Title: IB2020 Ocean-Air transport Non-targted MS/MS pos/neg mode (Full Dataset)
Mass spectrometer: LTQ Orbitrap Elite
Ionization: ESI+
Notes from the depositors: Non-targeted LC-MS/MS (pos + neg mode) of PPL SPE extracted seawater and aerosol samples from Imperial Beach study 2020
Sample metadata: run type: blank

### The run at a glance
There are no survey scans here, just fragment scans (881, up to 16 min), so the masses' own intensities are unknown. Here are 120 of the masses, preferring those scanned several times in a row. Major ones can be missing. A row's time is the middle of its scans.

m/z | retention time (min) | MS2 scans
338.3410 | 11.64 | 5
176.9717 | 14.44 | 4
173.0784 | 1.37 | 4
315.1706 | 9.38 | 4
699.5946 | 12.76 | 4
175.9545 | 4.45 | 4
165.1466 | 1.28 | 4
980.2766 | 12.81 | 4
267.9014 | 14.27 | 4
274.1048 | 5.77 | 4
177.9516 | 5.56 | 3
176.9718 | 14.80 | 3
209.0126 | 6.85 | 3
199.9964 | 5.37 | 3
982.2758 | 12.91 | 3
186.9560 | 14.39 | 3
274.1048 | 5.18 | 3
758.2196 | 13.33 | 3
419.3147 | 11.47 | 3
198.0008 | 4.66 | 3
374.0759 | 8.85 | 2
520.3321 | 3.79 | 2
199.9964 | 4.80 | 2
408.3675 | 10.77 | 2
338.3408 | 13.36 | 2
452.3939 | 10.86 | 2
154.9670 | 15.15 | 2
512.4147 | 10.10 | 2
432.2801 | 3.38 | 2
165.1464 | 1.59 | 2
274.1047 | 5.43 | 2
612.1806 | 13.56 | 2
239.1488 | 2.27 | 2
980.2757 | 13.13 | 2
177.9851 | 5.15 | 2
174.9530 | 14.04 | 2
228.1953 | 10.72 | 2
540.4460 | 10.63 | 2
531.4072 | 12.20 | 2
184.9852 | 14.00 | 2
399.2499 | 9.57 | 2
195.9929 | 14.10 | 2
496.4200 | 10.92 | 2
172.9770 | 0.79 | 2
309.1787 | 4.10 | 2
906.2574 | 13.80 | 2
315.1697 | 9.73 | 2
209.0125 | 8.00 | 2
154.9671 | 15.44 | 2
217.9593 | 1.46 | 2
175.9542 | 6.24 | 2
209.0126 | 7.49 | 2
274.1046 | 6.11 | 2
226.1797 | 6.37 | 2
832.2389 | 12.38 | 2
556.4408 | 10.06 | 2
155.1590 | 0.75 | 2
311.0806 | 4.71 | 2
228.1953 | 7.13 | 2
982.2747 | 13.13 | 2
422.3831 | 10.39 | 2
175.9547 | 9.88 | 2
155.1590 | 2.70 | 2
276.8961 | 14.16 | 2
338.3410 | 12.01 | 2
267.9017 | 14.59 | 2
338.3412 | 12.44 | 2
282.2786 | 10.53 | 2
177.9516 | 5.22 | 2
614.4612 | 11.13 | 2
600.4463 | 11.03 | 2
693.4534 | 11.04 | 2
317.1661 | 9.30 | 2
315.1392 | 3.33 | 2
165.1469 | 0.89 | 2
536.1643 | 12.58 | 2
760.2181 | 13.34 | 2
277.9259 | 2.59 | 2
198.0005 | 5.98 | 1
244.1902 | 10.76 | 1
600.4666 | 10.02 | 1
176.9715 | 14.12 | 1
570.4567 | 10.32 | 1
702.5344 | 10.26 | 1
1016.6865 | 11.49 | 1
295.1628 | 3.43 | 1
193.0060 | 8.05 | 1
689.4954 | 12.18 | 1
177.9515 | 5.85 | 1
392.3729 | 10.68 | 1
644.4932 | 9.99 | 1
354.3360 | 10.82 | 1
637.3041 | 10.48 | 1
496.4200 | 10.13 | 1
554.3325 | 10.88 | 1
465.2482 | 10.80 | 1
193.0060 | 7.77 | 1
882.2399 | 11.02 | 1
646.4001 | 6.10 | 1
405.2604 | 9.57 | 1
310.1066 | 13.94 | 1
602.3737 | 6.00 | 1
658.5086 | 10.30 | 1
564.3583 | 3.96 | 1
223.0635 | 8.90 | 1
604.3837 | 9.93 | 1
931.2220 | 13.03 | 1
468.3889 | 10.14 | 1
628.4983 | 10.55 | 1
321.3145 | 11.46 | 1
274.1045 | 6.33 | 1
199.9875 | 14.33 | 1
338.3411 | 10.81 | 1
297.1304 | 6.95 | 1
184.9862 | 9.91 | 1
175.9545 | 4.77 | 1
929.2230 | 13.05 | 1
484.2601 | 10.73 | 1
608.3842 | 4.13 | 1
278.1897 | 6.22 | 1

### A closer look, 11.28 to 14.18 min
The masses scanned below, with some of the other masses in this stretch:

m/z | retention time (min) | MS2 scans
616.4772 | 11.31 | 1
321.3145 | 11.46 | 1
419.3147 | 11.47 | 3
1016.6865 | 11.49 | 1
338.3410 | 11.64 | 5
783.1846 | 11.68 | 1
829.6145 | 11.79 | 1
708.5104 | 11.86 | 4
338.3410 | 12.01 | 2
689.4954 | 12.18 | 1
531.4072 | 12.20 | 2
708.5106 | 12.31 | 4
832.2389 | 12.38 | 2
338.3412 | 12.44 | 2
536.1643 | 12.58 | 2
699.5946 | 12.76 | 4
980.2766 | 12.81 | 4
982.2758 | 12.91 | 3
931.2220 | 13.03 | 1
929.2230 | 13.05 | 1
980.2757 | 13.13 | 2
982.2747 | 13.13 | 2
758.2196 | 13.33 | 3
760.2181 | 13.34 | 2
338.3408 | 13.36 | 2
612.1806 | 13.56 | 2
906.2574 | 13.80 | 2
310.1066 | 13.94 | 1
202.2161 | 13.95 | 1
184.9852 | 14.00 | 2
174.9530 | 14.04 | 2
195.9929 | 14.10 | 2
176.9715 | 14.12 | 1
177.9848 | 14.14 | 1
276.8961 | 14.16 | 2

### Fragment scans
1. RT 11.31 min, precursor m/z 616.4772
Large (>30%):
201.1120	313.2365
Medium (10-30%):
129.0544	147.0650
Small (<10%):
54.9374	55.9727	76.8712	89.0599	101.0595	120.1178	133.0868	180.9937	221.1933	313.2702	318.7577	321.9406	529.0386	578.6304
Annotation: Likely formula C34H62O8 ([M+NH4]+, ion C34H66NO8+).
Peaks:
  m/z 129.0544 C6H9O3+
  m/z 147.0650 C6H11O4+
  m/z 201.1120 C10H17O4+
  m/z 313.2365 C18H33O4+

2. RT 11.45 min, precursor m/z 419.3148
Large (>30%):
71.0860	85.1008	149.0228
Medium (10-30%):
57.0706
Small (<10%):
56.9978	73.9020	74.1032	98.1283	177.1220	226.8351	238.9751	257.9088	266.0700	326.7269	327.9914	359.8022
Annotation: Likely Diisononyl phthalate, CC(C)CCCCCCOC(=O)c1ccccc1C(=O)OCCCCCCC(C)C or a close isomer (C26H42O4, [M+H]+). This scan alone may not settle the call.
Candidates for C26H42O4 [M+H]+, with the chance of each:
  Diisononyl phthalate, CC(C)CCCCCCOC(=O)c1ccccc1C(=O)OCCCCCCC(C)C, p=41%
  Maxacalcitol, C=C1C(=CC=C2CCCC3(C)C2CCC3C(C)OCCC(C)(C)O)CC(O)CC1O, p=7%
  Bis(3,5,5-trimethylhexyl) phthalate, CC(CCOC(=O)c1ccccc1C(=O)OCCC(C)CC(C)(C)C)CC(C)(C)C, p=5%
  Dinonyl phthalate, CCCCCCCCCOC(=O)c1ccccc1C(=O)OCCCCCCCCC, p=5%
  2-(16-methylheptadecoxycarbonyl)benzoic acid, CC(C)CCCCCCCCCCCCCCCOC(=O)c1ccccc1C(=O)O, p=3%
  other, p=39%
Peaks:
  m/z 56.9978 C2HO2+
  m/z 57.0706 C4H9+
  m/z 71.0860 C5H11+
  m/z 85.1008 C6H13+
  m/z 149.0228 C8H5O3+

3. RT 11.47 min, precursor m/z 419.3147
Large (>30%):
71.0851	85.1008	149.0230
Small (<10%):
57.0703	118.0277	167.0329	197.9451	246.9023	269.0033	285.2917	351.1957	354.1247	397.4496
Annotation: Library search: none. Candidate ion formulas, none certain: C26H43O4+, score 0.89. The first would be C26H42O4 as [M+H]+. Assuming C26H43O4+: peaks explained: 167.0329 C8H7O4+, 149.0230 C8H5O3+, 85.1008 C6H13+, 71.0851 C5H11+, 57.0703 C4H9+.

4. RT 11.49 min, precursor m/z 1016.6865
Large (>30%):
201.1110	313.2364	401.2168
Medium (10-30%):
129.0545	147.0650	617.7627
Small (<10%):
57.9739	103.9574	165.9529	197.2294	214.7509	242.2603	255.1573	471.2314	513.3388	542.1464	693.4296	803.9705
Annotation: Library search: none. Formula: undetermined.

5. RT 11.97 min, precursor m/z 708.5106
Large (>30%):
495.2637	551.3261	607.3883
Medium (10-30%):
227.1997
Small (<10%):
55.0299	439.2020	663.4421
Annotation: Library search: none. Candidate ion formulas, none certain: C44H71NO4P+, score 0.18.

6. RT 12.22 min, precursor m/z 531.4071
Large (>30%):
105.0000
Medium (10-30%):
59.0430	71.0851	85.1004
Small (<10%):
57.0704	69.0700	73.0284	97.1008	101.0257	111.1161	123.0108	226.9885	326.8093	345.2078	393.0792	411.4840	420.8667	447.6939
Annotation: Likely formula C30H58O5S ([M+H]+, ion C30H59O5S+). Likely class: Carboxylic acids and derivatives.
Candidates for C30H58O5S [M+H]+, with the chance of each:
  Didodecyl 3,3'-sulphinylbispropionate, CCCCCCCCCCCCOC(=O)CC[S+]([O-])CCC(=O)OCCCCCCCCCCCC, p=29%
  CCCCCCCCCCCCOC(=O)CCSCCC(=O)OCCCCCCC(O)CCCCC, p=3%
  other, p=68%
Peaks:
  m/z 57.0704 C4H9+
  m/z 69.0700 C5H9+
  m/z 71.0851 C5H11+
  m/z 73.0284 C3H5O2+
  m/z 85.1004 C6H13+
  m/z 97.1008 C7H13+
  m/z 105.0000 C3H5O2S+
  m/z 111.1161 C8H15+
  m/z 123.0108 C3H7O3S+

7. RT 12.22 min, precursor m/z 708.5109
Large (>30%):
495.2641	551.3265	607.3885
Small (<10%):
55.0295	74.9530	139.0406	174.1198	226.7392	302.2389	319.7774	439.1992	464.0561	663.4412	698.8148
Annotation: Best ion formula, uncertain: C39H72NaO9+. What was isolated is the M+1 isotope of that ion.

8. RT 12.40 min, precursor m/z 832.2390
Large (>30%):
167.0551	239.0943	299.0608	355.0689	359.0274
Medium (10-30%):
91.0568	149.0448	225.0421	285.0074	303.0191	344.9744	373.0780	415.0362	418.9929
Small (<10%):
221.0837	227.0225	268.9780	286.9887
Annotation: Reads as siloxane background ion.

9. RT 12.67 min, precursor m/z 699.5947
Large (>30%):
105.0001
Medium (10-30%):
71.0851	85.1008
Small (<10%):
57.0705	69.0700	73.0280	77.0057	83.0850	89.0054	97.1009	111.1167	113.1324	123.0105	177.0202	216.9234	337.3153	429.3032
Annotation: Likely formula C42H82O5S ([M+H]+, ion C42H83O5S+). Likely class: Carboxylic acids and derivatives.
Peaks:
  m/z 57.0705 C4H9+
  m/z 71.0851 C5H11+
  m/z 73.0280 C3H5O2+
  m/z 83.0850 C6H11+
  m/z 85.1008 C6H13+
  m/z 89.0054 C3H5OS+
  m/z 97.1009 C7H13+
  m/z 105.0001 C3H5O2S+
  m/z 111.1167 C8H15+
  m/z 123.0105 C3H7O3S+

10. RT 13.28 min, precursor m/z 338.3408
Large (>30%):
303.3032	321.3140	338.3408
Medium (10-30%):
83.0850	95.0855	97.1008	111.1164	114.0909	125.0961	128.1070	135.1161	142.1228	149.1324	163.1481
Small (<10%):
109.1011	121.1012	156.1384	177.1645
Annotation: Tentatively the lipid FA 22:1 amide (C22H43NO, [M+H]+).
Peaks:
  m/z 83.0850 C6H11+
  m/z 95.0855 C7H11+
  m/z 97.1008 C7H13+
  m/z 109.1011 C8H13+
  m/z 111.1164 C8H15+
  m/z 114.0909 C6H12NO+
  m/z 121.1012 C9H13+
  m/z 125.0961 C8H13O+
  m/z 128.1070 C7H14NO+
  m/z 135.1161 C10H15+
  m/z 142.1228 C8H16NO+
  m/z 149.1324 C11H17+
  m/z 156.1384 C9H18NO+
  m/z 163.1481 C12H19+
  m/z 303.3032 C22H39+ loss of H2O + NH3
  m/z 321.3140 C22H41O+ loss of NH3
  m/z 338.3408 C22H44NO+ precursor

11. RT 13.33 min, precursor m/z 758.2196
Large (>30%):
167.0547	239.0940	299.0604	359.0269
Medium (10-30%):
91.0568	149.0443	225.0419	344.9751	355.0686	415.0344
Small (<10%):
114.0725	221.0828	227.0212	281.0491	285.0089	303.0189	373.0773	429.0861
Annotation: Reads as siloxane background ion.

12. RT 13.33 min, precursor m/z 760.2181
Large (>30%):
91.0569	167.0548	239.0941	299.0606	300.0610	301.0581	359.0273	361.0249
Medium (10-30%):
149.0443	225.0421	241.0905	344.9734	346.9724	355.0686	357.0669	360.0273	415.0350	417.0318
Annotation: Reads as siloxane background ion.

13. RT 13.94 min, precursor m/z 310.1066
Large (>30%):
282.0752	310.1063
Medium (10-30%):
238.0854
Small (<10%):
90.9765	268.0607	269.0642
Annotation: Likely formula C18H15NO4 ([M+H]+, ion C18H16NO4+).
Candidates for C18H15NO4 [M+H]+, with the chance of each:
  ethyl 4-(1,3-dioxo-4H-isoquinolin-2-yl)benzoate, CCOC(=O)c1ccc(N2C(=O)Cc3ccccc3C2=O)cc1, p=38%
  other, p=62%
Peaks:
  m/z 238.0854 C15H12NO2+ loss of C3H4O2
  m/z 282.0752 C16H12NO4+ loss of C2H4
  m/z 310.1063 C18H16NO4+ precursor

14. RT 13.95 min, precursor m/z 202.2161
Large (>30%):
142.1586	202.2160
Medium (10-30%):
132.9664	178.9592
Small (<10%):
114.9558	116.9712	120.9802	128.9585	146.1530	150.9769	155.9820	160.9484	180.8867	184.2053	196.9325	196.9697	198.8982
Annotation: Likely formula C12H27NO ([M+H]+, ion C12H28NO+).

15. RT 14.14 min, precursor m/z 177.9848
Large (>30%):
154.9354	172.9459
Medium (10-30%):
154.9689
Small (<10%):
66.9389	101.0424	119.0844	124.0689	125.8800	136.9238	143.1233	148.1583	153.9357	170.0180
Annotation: Reads as inorganic or metal-containing ion.

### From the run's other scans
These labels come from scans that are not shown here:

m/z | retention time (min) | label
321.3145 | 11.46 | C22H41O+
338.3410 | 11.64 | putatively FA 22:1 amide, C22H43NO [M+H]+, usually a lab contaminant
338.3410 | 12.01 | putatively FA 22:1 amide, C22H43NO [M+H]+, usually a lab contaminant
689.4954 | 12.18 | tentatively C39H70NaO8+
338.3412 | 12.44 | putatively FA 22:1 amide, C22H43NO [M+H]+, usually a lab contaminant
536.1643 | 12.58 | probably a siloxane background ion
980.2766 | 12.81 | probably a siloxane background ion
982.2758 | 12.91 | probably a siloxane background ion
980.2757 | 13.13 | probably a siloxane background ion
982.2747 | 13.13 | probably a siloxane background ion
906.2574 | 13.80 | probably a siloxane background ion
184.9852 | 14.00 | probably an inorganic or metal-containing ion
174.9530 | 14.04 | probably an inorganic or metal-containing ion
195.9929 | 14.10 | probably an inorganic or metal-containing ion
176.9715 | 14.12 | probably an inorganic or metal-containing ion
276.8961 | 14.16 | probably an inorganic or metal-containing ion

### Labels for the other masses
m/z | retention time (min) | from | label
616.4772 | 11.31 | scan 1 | probably C34H62O8 [M+NH4]+
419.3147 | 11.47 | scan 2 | likely Diisononyl phthalate or an isomer, C26H42O4 [M+H]+, usually a lab contaminant
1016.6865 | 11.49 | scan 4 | no label
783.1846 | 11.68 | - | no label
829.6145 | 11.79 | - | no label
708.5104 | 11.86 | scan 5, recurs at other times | no label (perhaps background, or a peak's tail)
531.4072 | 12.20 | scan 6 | probably C30H58O5S [M+H]+
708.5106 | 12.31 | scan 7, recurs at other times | perhaps an isotope peak of C39H72NaO9+ (perhaps background, or a peak's tail)
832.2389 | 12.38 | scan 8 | probably a siloxane background ion
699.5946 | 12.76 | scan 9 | probably C42H82O5S [M+H]+
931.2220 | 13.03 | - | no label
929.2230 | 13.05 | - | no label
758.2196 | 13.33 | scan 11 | probably a siloxane background ion
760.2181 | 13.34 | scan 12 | probably a siloxane background ion
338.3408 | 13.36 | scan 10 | tentatively FA 22:1 amide, C22H43NO [M+H]+, usually a lab contaminant
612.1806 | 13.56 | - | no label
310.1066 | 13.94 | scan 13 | probably C18H15NO4 [M+H]+
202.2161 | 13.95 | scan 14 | probably C12H27NO [M+H]+
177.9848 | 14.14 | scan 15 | probably an inorganic or metal-containing ion